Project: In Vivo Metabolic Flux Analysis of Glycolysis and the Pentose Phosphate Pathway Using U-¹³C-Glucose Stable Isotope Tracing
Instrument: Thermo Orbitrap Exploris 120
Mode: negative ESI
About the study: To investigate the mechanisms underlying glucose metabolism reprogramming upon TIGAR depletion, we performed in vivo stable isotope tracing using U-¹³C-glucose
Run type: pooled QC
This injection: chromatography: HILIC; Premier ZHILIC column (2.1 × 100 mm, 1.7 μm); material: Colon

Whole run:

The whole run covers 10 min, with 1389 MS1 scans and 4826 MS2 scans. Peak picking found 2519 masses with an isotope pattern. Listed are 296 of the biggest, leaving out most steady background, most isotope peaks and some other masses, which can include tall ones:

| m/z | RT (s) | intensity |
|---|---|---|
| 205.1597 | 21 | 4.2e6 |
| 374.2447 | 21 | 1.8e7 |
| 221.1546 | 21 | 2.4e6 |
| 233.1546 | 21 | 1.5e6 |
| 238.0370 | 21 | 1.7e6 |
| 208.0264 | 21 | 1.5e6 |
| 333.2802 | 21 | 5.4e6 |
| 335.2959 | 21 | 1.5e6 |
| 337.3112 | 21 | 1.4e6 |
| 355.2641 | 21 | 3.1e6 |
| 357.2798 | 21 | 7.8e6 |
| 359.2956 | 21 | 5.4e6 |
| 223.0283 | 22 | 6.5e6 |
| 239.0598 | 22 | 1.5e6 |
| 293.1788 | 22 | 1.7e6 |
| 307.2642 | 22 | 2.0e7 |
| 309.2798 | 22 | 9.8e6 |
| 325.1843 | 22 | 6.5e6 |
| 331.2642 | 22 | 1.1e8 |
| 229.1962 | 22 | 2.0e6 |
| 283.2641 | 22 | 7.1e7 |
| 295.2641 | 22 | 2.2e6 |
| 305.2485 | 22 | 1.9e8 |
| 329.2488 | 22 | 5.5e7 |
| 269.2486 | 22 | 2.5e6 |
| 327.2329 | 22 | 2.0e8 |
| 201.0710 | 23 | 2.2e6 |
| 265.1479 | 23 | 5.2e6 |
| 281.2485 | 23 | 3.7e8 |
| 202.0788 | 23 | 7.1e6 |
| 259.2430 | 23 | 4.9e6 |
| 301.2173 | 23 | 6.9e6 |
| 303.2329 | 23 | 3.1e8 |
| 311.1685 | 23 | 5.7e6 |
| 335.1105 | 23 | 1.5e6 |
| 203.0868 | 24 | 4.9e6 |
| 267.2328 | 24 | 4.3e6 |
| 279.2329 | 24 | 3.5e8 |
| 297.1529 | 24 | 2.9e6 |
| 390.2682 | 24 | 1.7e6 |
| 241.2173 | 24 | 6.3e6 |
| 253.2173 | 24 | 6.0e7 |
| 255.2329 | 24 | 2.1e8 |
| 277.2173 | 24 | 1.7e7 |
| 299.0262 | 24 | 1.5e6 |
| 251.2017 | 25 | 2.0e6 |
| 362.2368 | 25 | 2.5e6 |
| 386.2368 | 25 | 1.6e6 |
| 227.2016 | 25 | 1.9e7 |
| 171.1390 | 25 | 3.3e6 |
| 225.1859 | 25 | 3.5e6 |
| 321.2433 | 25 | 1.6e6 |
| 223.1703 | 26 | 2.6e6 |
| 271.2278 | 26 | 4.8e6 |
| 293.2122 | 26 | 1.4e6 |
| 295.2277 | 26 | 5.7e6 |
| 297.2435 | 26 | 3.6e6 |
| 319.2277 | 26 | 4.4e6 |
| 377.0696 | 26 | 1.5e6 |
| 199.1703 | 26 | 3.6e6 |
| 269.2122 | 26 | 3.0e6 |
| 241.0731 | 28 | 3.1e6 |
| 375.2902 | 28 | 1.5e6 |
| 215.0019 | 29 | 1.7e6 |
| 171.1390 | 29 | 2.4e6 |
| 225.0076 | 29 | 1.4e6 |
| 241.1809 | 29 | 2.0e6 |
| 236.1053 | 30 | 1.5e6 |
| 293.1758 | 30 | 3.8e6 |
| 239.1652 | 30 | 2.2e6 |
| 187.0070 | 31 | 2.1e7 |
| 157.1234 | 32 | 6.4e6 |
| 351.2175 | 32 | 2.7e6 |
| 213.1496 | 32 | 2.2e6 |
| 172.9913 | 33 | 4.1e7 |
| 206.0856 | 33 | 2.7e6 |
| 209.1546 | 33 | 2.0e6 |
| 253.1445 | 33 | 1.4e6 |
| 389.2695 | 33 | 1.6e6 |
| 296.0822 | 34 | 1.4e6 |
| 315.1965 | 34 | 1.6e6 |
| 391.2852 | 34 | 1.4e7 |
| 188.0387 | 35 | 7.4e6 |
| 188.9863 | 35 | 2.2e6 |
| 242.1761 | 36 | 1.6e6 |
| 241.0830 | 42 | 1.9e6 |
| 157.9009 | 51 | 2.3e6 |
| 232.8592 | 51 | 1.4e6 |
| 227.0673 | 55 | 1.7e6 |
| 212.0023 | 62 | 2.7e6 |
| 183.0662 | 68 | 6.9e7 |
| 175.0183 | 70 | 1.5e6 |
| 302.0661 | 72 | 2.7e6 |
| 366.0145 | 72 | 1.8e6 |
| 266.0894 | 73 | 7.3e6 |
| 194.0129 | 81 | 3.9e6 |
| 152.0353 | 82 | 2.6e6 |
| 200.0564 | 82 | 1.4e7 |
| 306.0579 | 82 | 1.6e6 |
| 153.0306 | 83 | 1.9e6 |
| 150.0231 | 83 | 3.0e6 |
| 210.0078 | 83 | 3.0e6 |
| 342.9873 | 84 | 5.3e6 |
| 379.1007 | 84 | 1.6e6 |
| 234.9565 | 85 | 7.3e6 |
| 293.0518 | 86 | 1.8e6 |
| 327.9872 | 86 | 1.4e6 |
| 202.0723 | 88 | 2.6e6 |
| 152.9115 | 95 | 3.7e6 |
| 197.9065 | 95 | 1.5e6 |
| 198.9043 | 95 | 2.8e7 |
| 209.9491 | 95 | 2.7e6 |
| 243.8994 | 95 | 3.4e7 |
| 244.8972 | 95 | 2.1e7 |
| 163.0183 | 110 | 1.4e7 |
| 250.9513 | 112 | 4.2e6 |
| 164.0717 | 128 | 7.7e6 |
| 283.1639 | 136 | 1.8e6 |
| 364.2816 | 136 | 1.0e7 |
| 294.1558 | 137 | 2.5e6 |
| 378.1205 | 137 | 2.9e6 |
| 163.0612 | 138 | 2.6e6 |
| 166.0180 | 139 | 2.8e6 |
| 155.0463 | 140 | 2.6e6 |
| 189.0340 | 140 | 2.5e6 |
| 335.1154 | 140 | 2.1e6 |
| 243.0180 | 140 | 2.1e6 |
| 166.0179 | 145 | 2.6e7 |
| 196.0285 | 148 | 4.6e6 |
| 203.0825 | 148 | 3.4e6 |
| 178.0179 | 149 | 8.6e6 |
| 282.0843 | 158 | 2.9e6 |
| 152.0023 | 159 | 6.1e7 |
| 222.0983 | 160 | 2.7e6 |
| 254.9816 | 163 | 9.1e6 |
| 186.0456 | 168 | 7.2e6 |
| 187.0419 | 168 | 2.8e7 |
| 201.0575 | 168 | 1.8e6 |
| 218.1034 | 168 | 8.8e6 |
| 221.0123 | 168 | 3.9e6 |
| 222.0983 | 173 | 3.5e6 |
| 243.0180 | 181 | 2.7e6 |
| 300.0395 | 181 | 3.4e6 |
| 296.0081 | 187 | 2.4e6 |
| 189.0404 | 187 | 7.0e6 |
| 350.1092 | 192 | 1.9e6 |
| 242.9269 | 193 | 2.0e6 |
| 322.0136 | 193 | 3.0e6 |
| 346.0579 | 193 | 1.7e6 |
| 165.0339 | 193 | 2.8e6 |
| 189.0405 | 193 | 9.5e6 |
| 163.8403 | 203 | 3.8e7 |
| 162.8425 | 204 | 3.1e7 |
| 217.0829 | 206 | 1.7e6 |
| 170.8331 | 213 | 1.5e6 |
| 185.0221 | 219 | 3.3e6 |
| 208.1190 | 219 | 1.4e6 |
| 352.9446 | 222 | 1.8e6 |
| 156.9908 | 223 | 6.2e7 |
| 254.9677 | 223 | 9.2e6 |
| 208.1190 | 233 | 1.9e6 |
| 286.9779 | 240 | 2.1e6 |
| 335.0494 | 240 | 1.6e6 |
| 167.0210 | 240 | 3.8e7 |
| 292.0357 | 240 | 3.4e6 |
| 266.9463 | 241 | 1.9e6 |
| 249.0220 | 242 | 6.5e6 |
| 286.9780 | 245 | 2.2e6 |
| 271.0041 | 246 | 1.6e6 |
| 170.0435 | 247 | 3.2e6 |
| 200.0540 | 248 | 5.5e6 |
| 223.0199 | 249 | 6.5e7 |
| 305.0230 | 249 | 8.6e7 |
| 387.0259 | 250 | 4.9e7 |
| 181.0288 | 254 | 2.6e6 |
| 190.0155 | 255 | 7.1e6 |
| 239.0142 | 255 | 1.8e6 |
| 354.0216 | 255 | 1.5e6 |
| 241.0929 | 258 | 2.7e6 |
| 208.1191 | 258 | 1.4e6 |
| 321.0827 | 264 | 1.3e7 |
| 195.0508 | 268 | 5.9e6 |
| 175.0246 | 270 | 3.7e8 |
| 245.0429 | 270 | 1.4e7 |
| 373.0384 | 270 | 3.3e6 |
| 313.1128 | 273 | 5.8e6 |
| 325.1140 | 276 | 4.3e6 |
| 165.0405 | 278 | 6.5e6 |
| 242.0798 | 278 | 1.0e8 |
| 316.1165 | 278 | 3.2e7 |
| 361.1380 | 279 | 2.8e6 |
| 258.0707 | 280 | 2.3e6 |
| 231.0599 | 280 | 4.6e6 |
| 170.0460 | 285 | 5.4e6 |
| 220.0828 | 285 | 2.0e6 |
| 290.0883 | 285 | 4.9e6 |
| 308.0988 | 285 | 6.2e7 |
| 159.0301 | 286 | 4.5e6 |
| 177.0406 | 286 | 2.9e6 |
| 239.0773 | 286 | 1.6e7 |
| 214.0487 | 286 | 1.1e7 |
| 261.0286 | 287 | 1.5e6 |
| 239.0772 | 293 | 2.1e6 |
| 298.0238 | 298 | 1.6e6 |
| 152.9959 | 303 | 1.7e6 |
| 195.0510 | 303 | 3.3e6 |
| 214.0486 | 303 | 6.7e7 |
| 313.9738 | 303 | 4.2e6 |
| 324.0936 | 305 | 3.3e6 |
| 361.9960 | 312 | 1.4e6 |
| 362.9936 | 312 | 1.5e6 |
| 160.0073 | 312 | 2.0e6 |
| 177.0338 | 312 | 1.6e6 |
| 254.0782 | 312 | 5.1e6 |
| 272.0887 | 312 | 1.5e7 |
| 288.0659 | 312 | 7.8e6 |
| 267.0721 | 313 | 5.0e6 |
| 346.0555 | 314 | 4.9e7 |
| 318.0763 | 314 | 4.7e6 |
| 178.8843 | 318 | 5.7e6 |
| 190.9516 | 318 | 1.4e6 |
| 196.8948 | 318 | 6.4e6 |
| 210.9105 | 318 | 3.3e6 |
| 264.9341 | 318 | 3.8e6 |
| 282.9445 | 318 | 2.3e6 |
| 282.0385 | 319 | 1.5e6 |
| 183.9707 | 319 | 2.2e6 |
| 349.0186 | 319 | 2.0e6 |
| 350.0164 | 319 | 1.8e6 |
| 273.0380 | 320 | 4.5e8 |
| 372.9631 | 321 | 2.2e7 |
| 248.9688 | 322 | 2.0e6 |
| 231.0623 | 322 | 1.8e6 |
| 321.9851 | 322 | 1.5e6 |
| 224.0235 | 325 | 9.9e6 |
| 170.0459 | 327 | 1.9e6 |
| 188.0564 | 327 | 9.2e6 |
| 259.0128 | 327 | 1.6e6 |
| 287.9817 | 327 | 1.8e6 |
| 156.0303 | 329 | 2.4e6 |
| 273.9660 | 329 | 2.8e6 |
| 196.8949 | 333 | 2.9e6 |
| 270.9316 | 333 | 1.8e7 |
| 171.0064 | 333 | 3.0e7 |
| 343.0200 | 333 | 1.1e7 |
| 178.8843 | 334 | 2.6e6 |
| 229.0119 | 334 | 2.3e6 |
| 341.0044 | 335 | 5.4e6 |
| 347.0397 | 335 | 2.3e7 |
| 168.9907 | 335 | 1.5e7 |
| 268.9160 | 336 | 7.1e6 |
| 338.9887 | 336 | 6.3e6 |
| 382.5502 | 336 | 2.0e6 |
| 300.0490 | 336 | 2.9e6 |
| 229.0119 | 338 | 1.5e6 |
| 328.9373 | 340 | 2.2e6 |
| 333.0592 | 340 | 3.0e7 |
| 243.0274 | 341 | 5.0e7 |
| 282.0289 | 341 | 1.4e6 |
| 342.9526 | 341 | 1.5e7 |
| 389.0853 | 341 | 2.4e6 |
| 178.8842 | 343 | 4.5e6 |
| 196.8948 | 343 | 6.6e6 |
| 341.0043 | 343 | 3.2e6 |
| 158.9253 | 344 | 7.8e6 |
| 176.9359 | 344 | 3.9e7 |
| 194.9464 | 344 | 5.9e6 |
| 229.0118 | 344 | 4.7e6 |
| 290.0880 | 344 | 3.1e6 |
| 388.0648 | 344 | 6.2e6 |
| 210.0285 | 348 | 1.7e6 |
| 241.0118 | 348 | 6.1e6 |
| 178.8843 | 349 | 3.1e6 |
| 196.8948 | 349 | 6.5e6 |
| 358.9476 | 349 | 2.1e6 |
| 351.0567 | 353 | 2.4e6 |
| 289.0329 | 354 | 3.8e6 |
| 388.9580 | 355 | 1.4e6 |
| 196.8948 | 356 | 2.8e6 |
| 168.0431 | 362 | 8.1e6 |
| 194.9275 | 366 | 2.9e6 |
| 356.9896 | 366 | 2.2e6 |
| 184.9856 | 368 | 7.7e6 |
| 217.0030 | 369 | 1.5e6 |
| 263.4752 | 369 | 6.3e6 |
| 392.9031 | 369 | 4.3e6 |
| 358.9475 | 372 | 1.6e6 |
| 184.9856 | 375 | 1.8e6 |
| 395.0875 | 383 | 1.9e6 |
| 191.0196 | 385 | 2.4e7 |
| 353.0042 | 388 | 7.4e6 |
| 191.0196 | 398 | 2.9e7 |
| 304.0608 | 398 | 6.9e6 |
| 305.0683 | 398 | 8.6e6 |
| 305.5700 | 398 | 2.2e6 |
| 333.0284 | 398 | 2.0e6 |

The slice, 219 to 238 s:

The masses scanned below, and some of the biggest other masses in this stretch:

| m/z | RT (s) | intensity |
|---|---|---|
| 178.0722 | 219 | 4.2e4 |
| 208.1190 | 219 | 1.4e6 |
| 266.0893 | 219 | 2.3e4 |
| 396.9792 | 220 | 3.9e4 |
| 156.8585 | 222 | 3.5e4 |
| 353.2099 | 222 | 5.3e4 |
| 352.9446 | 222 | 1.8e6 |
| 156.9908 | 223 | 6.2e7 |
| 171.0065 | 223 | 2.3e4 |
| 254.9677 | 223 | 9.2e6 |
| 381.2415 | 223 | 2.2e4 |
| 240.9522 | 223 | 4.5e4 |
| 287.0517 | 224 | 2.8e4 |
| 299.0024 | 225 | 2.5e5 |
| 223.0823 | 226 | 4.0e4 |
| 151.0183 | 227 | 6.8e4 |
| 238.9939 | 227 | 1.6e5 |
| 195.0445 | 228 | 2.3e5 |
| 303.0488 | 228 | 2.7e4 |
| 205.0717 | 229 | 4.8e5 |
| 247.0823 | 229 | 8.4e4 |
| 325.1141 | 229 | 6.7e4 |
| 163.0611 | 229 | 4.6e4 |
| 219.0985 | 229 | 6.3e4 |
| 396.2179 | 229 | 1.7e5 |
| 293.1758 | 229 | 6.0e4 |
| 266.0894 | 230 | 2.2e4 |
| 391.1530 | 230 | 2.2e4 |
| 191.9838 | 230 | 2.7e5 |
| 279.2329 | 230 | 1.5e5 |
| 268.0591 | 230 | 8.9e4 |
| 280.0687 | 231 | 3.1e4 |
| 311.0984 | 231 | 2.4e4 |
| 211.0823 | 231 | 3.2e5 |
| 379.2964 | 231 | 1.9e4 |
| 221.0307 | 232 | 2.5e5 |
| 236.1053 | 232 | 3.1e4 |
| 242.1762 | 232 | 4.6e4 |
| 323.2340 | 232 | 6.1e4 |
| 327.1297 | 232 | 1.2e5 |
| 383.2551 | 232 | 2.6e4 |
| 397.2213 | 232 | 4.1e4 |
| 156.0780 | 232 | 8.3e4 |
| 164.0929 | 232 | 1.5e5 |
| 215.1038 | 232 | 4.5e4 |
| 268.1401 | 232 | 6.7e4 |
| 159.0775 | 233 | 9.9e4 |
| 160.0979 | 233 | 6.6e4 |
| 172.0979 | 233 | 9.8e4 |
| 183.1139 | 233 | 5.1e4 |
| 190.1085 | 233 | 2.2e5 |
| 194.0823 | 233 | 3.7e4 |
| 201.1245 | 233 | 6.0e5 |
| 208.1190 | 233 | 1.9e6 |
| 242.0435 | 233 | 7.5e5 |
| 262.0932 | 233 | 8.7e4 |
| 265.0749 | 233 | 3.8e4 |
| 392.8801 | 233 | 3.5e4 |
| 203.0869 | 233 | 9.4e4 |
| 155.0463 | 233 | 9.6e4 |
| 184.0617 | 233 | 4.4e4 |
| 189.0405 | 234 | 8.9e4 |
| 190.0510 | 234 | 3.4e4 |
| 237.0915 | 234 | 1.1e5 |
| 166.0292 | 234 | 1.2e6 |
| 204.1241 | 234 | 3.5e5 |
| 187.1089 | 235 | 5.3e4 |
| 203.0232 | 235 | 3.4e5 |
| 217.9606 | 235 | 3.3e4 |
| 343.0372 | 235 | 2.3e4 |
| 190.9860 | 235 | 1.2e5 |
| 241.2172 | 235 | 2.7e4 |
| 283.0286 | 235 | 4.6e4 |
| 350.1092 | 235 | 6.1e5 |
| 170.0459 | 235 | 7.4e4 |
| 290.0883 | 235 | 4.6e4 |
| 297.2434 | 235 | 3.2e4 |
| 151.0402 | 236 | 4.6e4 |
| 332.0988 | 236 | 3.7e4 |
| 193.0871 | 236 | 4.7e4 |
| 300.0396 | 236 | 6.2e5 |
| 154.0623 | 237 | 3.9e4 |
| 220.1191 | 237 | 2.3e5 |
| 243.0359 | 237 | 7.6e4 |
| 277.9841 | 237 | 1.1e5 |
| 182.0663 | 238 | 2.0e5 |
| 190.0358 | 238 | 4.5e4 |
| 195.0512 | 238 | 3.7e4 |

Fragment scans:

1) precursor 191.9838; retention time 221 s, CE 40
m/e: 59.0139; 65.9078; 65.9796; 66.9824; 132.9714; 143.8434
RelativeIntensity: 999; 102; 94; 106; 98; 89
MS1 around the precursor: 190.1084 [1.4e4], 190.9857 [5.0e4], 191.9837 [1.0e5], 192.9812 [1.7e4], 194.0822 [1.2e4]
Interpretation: Reads as inorganic or metal-containing ion. Estimated probability 0.65.

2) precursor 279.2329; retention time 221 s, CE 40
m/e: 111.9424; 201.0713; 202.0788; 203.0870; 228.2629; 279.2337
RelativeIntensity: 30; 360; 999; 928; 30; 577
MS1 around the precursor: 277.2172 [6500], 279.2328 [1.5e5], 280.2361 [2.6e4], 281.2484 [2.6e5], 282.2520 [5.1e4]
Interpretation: Ion formula probably C18H31O2-. Some main peaks are unassigned, so the spectrum may be mixed.

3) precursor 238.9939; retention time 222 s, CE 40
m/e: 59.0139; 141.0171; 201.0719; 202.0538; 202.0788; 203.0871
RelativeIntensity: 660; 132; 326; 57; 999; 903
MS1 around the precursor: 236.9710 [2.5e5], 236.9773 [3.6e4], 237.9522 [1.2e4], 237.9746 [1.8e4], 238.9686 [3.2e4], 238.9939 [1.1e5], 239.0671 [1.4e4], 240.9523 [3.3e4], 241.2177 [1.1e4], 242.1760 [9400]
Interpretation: Reads as salt cluster ion (C4H9O8PNa-). Estimated probability 0.92.

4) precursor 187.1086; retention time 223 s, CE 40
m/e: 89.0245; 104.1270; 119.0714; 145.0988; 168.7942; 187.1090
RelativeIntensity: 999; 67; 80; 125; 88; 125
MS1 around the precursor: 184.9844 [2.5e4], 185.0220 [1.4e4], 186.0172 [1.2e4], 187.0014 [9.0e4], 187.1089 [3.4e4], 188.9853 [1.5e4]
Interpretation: C8H15N2O3-; most likely C8H16N2O3 as [M-H]-. No structure assigned. Estimated probability 0.93.
Assigned peaks: 89.0245: C3H5O3- (C5H10N2 lost); 119.0714: C5H11O3- (C3H4N2 lost); 145.0988: C6H13N2O2- (C2H2O lost); 187.1090: precursor
Candidates for C8H16N2O3 [M-H]-, with the chance of each: 0.30 N-alpha-acetyllysine, CC(=O)NC(CCCCN)C(=O)O; 0.70 other

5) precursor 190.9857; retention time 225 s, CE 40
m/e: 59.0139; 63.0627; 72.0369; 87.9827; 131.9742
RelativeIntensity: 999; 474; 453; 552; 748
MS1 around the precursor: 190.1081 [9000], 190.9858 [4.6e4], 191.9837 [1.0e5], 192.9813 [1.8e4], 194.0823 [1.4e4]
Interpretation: Reads as inorganic or metal-containing ion. A better scan would help confirm this. Estimated probability 0.78.

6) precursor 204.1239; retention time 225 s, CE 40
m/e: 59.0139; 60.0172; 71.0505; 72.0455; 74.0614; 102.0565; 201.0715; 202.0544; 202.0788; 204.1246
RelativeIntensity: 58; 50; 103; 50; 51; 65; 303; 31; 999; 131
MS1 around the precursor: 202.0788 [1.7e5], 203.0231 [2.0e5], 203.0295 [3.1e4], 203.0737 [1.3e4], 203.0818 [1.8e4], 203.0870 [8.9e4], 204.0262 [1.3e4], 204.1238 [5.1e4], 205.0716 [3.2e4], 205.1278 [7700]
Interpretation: The ion is C9H18NO4-. Some main peaks are unassigned, so the spectrum may be mixed.

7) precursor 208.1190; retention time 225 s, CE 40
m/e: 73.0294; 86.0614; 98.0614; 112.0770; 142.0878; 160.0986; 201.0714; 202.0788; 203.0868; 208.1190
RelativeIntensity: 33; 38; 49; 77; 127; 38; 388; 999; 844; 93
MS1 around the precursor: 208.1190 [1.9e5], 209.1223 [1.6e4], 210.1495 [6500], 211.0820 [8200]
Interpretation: Ion formula probably C8H18NO5-. Some main peaks are unassigned, so the spectrum may be mixed.

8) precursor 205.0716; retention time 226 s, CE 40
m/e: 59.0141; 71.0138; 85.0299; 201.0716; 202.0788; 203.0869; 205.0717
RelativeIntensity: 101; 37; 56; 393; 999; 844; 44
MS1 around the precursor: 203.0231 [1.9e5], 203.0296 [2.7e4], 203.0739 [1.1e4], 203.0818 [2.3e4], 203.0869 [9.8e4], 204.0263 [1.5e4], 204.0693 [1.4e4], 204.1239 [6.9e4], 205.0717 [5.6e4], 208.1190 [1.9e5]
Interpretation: Mass differences fit C6H10O4 to 59.0141. Small ions: 85.0299 C4H5O2-, 59.0141 C2H3O2-.

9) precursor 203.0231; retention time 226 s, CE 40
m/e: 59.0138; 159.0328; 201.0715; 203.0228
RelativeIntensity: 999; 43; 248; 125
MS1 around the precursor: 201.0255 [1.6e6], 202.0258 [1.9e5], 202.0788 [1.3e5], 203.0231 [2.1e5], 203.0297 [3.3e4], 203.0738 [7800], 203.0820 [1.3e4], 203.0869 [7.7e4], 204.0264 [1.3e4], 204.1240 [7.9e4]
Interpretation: Ion formula probably C4H11O7S-. Another ion of the same compound would help confirm this. Estimated probability 0.84.
Assigned peaks: 59.0138: C2H3O2-; 203.0228: precursor

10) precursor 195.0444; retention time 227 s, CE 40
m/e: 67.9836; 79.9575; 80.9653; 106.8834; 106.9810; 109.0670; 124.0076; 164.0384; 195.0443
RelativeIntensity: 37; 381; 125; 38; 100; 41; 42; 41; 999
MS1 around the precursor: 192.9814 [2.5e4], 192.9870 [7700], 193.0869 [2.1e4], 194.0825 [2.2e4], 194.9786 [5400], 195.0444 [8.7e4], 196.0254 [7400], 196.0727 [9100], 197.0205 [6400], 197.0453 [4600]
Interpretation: C5H11N2O4S-; most likely C5H12N2O4S as [M-H]-. No structure assigned. Estimated probability 0.87.
Assigned peaks: 80.9653: HO3S-; 106.9810: C2H3O3S- (C3H8N2O lost); 124.0076: C2H6NO3S- (C3H5NO lost); 195.0443: precursor

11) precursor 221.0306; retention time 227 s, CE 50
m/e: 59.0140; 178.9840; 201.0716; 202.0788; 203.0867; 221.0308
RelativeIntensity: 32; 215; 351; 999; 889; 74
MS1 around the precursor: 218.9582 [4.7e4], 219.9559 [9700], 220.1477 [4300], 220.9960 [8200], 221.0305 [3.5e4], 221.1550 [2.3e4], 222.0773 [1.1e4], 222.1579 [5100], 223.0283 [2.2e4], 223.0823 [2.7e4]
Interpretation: Ion formula probably C7H9O8-. Another ion of the same compound would help confirm this. Some main peaks are unassigned, so the spectrum may be mixed.

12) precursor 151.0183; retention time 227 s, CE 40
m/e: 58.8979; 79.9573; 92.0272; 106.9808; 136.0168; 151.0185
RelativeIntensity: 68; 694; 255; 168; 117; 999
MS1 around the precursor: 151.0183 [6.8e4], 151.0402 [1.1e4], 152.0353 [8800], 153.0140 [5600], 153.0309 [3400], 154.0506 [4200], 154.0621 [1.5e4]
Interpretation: C3H7N2O3S-; most likely C3H8N2O3S as [M-H]-. No structure assigned. Estimated probability 0.99. Likely class: Organic sulfonic acids and derivatives.
Assigned peaks: 106.9808: C2H3O3S- (CH4N2 lost); 151.0185: precursor
Candidates for C3H8N2O3S [M-H]-, with the chance of each: 0.10 N=CNCCS(=O)(=O)O (in silico); 0.07 CN=NCCS(=O)(=O)O (in silico); 0.83 other

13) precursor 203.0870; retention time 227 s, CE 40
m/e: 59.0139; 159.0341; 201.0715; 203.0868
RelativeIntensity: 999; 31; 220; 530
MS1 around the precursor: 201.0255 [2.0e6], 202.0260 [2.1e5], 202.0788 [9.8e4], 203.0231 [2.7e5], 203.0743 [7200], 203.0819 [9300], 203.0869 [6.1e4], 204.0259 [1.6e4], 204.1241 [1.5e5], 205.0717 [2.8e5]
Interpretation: Ion formula probably C16H11-. Possibly formed in the source. The spectrum may be mixed.

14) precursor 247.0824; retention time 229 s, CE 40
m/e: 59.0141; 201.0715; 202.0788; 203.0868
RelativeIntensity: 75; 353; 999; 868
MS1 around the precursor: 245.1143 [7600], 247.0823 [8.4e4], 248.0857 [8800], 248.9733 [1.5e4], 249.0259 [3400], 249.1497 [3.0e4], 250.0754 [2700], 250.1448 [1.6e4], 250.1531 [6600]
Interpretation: Ion formula probably C10H15O7-. Some main peaks are unassigned, so the spectrum may be mixed.

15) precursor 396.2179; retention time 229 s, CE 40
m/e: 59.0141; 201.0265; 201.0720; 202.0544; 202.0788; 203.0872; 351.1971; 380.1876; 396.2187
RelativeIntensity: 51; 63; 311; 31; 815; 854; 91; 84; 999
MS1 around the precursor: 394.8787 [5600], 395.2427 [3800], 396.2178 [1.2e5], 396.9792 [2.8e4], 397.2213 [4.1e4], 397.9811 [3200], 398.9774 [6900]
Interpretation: Mass differences fit CH3NO to 351.1971. Small ions: 59.0141 C2H3O2-.

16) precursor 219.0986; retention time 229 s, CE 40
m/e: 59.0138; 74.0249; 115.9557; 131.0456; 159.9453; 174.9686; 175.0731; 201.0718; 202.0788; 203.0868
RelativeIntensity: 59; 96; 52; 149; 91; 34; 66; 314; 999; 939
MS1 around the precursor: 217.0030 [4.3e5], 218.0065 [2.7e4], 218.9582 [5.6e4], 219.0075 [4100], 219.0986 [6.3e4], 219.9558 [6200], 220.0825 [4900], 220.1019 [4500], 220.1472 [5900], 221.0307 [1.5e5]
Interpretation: Ion formula probably C8H15N2O5-. Another ion of the same compound would help confirm this. Some main peaks are unassigned, so the spectrum may be mixed.

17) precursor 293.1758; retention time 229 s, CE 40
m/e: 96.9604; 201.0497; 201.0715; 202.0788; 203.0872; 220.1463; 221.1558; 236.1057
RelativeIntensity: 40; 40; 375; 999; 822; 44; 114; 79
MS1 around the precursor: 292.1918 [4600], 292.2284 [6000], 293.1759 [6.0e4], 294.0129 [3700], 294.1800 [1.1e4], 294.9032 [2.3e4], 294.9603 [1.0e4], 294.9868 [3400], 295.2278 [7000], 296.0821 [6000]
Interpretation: Ion formula probably C17H25O4-. Some main peaks are unassigned, so the spectrum may be mixed.

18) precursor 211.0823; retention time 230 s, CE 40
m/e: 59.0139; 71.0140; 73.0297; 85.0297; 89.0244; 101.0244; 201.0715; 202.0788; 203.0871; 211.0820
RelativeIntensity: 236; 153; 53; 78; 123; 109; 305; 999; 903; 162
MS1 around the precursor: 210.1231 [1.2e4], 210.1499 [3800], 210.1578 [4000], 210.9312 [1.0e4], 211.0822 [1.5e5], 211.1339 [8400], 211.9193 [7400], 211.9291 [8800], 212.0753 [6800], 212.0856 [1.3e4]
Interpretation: Ion formula probably C7H15O7-. Some main peaks are unassigned, so the spectrum may be mixed.

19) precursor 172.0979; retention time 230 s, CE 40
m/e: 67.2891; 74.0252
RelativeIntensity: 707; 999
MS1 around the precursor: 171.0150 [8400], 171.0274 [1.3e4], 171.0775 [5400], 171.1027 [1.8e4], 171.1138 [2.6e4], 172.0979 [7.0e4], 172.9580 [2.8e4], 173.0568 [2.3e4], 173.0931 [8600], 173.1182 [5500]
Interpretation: Ion formula probably C8H14NO3-. Another ion of the same compound would help confirm this. Estimated probability 0.89.
Assigned peaks: 74.0252: C2H4NO2- (C6H10O lost)

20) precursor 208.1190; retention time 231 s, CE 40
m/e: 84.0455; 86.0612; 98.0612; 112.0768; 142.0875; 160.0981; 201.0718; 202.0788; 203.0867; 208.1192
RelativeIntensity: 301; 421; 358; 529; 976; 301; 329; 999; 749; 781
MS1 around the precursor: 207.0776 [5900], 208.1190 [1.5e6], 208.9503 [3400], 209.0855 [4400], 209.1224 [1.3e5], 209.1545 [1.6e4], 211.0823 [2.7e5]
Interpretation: The ion is C8H18NO5-. Estimated probability 0.97. Likely class: Organonitrogen compounds.
Assigned peaks: 84.0455: C4H6NO-; 86.0612: C4H8NO-; 98.0612: C5H8NO-; 112.0768: C6H10NO-; 142.0875: C7H12NO2-; 160.0981: C7H14NO3- (CH4O2 lost); 208.1192: precursor

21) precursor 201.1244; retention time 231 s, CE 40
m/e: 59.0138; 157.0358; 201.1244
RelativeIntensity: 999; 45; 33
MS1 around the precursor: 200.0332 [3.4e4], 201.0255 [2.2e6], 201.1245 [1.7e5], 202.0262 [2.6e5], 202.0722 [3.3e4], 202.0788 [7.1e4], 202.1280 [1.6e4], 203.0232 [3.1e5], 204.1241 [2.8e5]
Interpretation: C9H17N2O3-; most likely C9H18N2O3 as [M-H]-. No structure assigned. Estimated probability 0.85. The spectrum may be mixed.
Assigned peaks: 59.0138: C2H3O2-; 201.1244: precursor
Candidates for C9H18N2O3 [M-H]-, with the chance of each: 0.12 CC(=O)NCCCCCN(O)C(C)=O (in silico); 0.05 N-[2-[acetyl(2-hydroxyethyl)amino]ethyl]-N-methylacetamide, CC(=O)N(C)CCN(CCO)C(C)=O; 0.83 other

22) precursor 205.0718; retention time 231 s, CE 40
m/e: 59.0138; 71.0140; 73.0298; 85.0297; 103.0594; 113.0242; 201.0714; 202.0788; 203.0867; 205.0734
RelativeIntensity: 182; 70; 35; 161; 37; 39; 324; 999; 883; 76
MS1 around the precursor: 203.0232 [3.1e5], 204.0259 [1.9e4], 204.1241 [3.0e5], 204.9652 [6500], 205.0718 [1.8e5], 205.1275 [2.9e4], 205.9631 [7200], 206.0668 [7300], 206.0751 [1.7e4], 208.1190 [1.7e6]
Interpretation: Mass differences fit C6H10O4 to 59.0138. Small ions: 85.0297 C4H5O2-, 71.0140 C3H3O2-, 59.0138 C2H3O2-.

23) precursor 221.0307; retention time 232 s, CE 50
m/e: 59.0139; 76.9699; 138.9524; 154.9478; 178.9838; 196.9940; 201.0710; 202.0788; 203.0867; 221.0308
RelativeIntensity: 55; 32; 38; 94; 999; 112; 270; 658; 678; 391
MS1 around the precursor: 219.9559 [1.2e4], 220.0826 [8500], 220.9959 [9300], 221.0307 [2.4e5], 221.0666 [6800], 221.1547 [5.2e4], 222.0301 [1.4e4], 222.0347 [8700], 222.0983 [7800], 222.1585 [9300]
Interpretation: Ion formula probably C7H9O8-. Another ion of the same compound would help confirm this. Some main peaks are unassigned, so the spectrum may be mixed.

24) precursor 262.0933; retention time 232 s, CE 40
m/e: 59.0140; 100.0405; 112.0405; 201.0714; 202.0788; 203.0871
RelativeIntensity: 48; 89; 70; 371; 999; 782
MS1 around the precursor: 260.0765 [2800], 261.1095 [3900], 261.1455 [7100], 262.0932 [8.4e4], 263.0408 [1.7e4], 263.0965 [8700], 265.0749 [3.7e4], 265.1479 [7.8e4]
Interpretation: Small ions: 112.0405 C5H6NO2-, 100.0405 C4H6NO2-.

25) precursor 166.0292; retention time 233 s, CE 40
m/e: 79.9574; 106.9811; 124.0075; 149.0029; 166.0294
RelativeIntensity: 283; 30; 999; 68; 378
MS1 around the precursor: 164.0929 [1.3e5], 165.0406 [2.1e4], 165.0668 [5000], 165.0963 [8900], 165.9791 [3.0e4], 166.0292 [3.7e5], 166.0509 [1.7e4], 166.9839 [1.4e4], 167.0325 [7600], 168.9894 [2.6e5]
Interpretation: Ion formula probably C3H8N3O3S-. The call may need more than this one scan. Estimated probability 0.68.
Assigned peaks: 124.0075: C2H6NO3S- (CH2N2 lost); 149.0029: C3H5N2O3S- (NH3 lost); 166.0294: precursor
Candidates for C3H9N3O3S [M-H]-, with the chance of each: 0.32 2-carbamimidamidoethanesulfonic acid, N=C(N)NCCS(=O)(=O)O; 0.68 other

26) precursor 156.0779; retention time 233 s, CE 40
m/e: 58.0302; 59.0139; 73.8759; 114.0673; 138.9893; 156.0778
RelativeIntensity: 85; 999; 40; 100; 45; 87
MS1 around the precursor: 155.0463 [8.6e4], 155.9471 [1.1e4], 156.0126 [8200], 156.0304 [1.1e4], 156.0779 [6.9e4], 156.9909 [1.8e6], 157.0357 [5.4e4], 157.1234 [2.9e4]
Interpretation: C6H10N3O2-; most likely C6H11N3O2 as [M-H]-. No structure assigned. Estimated probability 0.74.
Assigned peaks: 58.0302: C2H4NO- (C4H6N2O lost); 59.0139: C2H3O2- (C4H7N3 lost); 114.0673: C4H8N3O- (C2H2O lost); 156.0778: precursor

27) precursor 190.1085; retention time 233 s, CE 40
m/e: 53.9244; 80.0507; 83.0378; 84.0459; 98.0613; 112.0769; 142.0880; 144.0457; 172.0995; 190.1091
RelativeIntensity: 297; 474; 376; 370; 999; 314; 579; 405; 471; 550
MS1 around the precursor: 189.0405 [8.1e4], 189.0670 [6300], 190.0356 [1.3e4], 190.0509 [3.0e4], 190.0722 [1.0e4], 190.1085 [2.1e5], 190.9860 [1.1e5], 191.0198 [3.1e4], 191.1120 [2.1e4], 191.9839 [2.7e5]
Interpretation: The ion is C8H16NO4-. Estimated probability 0.91.
Assigned peaks: 80.0507: C5H6N-; 84.0459: C4H6NO-; 98.0613: C5H8NO- (C3H8O3 lost); 112.0769: C6H10NO- (C2H6O3 lost); 142.0880: C7H12NO2- (CH4O2 lost); 190.1091: precursor
Candidates for C8H17NO4 [M-H]-, with the chance of each: 0.14 6-(2-hydroxyethyl)-5-(hydroxymethyl)piperidine-3,4-diol, OCCC1NCC(O)C(O)C1CO; 0.09 [3,4,4-tris(hydroxymethyl)pyrrolidin-3-yl]methanol, OCC1(CO)CNCC1(CO)CO; 0.05 OCCC1CC(O)C(O)C(CO)N1 (in silico); 0.72 other

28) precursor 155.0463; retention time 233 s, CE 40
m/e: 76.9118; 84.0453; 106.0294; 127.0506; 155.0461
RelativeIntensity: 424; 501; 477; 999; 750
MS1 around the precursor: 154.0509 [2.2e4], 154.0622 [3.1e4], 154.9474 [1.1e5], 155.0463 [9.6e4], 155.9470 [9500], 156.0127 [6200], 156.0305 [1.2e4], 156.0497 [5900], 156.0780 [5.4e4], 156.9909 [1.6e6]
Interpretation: The ion is C6H7N2O3-. Estimated probability 0.94.
Assigned peaks: 84.0453: C4H6NO- (C2HNO2 lost); 127.0506: C5H7N2O2- (CO lost); 155.0461: precursor

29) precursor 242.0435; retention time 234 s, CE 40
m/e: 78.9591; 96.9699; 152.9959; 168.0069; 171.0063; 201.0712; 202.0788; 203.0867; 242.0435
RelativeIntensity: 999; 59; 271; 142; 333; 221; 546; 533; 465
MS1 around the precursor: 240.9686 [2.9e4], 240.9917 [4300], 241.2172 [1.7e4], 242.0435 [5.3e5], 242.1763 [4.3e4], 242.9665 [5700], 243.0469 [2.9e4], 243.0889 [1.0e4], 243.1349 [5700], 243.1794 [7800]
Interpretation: The ion is C6H13NO7P-. Estimated probability 0.98.
Assigned peaks: 78.9591: O3P-; 96.9699: H2O4P-; 152.9959: C3H6O5P- (C3H7NO2 lost); 168.0069: C3H7NO5P- (C3H6O2 lost); 171.0063: C3H8O6P- (C3H5NO lost); 242.0435: precursor

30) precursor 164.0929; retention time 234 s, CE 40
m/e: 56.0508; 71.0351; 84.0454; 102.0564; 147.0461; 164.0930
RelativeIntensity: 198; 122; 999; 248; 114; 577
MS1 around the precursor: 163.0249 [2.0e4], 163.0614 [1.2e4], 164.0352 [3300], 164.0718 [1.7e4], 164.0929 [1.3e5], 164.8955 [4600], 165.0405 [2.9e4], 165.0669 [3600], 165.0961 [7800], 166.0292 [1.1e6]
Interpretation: Ion formula probably C6H14NO4-. Estimated probability 0.89.
Assigned peaks: 56.0508: C3H6N-; 84.0454: C4H6NO-; 102.0564: C4H8NO2- (C2H6O2 lost); 164.0930: precursor

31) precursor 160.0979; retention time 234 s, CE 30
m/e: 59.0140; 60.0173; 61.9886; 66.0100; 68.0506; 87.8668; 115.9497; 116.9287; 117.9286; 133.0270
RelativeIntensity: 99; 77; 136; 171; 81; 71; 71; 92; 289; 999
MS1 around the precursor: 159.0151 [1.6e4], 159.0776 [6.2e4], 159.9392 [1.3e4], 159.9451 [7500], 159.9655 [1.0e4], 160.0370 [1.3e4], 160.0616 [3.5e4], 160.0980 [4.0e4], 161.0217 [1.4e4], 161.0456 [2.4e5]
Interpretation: Ion formula probably C7H14NO3-. A better scan would help confirm this. The spectrum may be mixed.

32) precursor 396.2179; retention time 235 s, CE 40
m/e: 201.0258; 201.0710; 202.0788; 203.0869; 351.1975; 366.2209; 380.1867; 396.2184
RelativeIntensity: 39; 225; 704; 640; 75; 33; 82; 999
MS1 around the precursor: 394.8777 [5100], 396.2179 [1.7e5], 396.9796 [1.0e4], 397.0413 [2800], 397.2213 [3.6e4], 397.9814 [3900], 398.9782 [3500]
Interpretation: Ion C24H30NO4-; neutral C24H31NO4, RDBE 10; structure open.
Assigned peaks: 351.1975: C23H27O3- (CH3NO lost); 380.1867: C23H26NO4- (CH4 lost); 396.2184: precursor

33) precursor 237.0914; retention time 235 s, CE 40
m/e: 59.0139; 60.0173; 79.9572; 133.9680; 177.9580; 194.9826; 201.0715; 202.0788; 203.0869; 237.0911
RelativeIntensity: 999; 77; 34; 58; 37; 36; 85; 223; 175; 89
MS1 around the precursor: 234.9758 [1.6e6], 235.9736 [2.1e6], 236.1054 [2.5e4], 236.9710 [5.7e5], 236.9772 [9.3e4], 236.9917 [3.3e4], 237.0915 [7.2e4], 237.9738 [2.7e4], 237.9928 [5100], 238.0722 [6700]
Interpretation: Small ions: 59.0139 C2H3O2-. Tentative formulas, best first: C8H17N2O4S-, score 0.62; C16H13O2-, score 0.24. The first would be C8H18N2O4S as [M-H]-. The spectrum may be mixed.

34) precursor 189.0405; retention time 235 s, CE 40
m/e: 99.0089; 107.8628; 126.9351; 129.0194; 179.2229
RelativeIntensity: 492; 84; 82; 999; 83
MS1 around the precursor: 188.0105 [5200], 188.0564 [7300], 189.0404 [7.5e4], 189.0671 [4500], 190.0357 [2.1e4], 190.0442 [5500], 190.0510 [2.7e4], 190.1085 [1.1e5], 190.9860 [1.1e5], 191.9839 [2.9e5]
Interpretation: The ion is C7H9O6-. Estimated probability 0.99.
Assigned peaks: 99.0089: C4H3O3- (C3H6O3 lost); 129.0194: C5H5O4- (C2H4O2 lost)

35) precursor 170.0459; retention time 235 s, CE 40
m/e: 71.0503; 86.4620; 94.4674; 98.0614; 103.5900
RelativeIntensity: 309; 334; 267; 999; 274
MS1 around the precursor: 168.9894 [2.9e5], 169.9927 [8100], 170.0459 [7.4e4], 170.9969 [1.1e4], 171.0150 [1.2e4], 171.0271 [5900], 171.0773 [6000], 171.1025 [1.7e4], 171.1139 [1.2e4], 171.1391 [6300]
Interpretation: C7H8NO4-; most likely C7H9NO4 as [M-H]-. No structure assigned. Estimated probability 0.78.
Assigned peaks: 71.0503: C4H7O- (C3HNO3 lost); 98.0614: C5H8NO- (C2O3 lost)

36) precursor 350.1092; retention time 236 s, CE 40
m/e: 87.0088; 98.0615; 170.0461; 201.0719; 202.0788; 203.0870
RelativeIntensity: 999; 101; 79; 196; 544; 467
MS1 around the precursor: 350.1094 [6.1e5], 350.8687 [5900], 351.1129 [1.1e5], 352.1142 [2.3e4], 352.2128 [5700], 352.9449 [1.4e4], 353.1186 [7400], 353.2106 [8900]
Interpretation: Ion formula probably C13H20NO10-.

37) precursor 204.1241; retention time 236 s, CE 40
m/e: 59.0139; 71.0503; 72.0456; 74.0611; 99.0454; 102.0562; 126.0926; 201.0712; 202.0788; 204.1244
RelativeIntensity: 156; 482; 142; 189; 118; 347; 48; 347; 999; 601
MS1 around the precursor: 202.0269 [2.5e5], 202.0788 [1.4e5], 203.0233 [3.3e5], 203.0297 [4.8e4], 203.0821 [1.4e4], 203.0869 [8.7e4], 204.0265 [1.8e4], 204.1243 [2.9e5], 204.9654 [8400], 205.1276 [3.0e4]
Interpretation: The ion is C9H18NO4-. Estimated probability 0.99. Likely class: Fatty Acyls.
Assigned peaks: 59.0139: C2H3O2-; 71.0503: C4H7O-; 72.0456: C3H6NO-; 74.0611: C3H8NO-; 99.0454: C5H7O2-; 102.0562: C4H8NO2-; 126.0926: C7H12NO- (C2H6O3 lost); 204.1244: precursor

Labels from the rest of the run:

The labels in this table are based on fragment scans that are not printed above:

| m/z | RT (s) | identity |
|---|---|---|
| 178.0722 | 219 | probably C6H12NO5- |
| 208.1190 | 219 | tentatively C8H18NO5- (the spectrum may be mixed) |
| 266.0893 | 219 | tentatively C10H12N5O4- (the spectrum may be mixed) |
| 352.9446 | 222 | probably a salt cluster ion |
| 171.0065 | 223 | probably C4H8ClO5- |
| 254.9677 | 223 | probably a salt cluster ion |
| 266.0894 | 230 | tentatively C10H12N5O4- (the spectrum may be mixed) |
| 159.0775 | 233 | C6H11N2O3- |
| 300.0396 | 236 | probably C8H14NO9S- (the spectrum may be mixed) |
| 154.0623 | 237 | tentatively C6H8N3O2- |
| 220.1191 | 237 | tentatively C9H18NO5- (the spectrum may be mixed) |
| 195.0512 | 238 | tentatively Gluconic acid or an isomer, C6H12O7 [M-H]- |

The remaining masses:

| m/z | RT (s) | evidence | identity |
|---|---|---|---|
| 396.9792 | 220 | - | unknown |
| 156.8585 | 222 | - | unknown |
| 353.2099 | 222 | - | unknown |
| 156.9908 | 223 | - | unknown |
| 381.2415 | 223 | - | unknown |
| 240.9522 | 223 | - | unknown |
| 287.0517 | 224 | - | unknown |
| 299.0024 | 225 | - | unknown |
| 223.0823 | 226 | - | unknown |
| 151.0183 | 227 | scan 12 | probably C3H8N2O3S [M-H]- |
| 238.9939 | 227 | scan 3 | probably a salt cluster ion |
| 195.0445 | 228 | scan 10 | probably C5H12N2O4S [M-H]- |
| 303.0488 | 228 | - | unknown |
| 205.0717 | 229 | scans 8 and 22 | unknown |
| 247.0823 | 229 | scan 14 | tentatively C10H15O7- (the spectrum may be mixed) |
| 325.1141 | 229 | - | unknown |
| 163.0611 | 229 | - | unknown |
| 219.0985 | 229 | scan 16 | tentatively C8H15N2O5- (the spectrum may be mixed) |
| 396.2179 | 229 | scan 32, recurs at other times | C24H30NO4- (perhaps background, or a peak's tail) |
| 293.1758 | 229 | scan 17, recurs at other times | tentatively C17H25O4- (the spectrum may be mixed) (perhaps background, or a peak's tail) |
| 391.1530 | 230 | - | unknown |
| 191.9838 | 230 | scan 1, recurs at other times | probably an inorganic or metal-containing ion (perhaps background, or a peak's tail) |
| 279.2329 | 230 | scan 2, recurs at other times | tentatively C18H31O2- (the spectrum may be mixed) (perhaps background, or a peak's tail) |
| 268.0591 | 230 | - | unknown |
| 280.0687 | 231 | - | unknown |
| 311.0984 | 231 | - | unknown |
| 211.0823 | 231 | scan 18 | tentatively C7H15O7- (the spectrum may be mixed) |
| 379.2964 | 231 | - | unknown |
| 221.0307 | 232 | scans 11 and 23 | tentatively C7H9O8- (the spectrum may be mixed) |
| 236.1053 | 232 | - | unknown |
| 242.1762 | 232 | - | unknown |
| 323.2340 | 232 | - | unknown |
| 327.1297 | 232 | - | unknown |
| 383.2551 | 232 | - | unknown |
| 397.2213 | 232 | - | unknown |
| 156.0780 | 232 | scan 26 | probably C6H11N3O2 [M-H]- |
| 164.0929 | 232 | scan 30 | tentatively C6H14NO4- |
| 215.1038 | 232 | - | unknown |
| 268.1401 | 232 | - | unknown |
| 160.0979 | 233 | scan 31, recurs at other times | tentatively C7H14NO3- (the spectrum may be mixed) (perhaps background, or a peak's tail) |
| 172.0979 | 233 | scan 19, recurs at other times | tentatively C8H14NO3- (perhaps background, or a peak's tail) |
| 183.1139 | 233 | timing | probably [M-H-H2O]- of the molecule that gives 201.1245 (C9H18N2O3) |
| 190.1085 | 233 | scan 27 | C8H16NO4- |
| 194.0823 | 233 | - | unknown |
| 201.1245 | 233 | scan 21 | probably C9H18N2O3 [M-H]- (the spectrum may be mixed) |
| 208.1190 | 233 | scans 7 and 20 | tentatively C8H18NO5- (the spectrum may be mixed) |
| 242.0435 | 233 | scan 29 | C6H13NO7P- |
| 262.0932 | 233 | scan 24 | unknown |
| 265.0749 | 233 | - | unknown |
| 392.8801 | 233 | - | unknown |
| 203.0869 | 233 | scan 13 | tentatively C16H11- (the spectrum may be mixed) |
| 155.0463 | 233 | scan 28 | C6H7N2O3- |
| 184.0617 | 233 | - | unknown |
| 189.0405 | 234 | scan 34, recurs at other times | C7H9O6- (perhaps background, or a peak's tail) |
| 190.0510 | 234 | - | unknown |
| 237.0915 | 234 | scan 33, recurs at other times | unknown (perhaps background, or a peak's tail) |
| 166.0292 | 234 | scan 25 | tentatively C3H8N3O3S- |
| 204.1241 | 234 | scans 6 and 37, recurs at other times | probably C9H18NO4- (the spectrum may be mixed) (perhaps background, or a peak's tail) |
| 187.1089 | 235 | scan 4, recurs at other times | probably C8H16N2O3 [M-H]- (perhaps background, or a peak's tail) |
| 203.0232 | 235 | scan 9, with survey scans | probably an isotope peak of 201.0255, and not the ion that its scan alone suggests |
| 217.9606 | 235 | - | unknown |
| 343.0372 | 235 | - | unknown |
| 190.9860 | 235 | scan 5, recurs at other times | probably an inorganic or metal-containing ion (perhaps background, or a peak's tail) |
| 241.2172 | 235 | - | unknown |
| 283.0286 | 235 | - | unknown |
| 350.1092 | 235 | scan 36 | tentatively C13H20NO10- |
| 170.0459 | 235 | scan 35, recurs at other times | probably C7H9NO4 [M-H]- (perhaps background, or a peak's tail) |
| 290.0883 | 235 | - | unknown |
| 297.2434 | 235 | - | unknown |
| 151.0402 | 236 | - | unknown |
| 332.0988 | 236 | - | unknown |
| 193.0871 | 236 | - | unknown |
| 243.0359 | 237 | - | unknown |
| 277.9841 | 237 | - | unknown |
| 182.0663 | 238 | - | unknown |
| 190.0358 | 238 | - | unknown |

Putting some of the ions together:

- At 233 s, 2 masses probably come from one molecule, C9H18N2O3: 201.1245 [M-H]- and 183.1139 [M-H-H2O]-.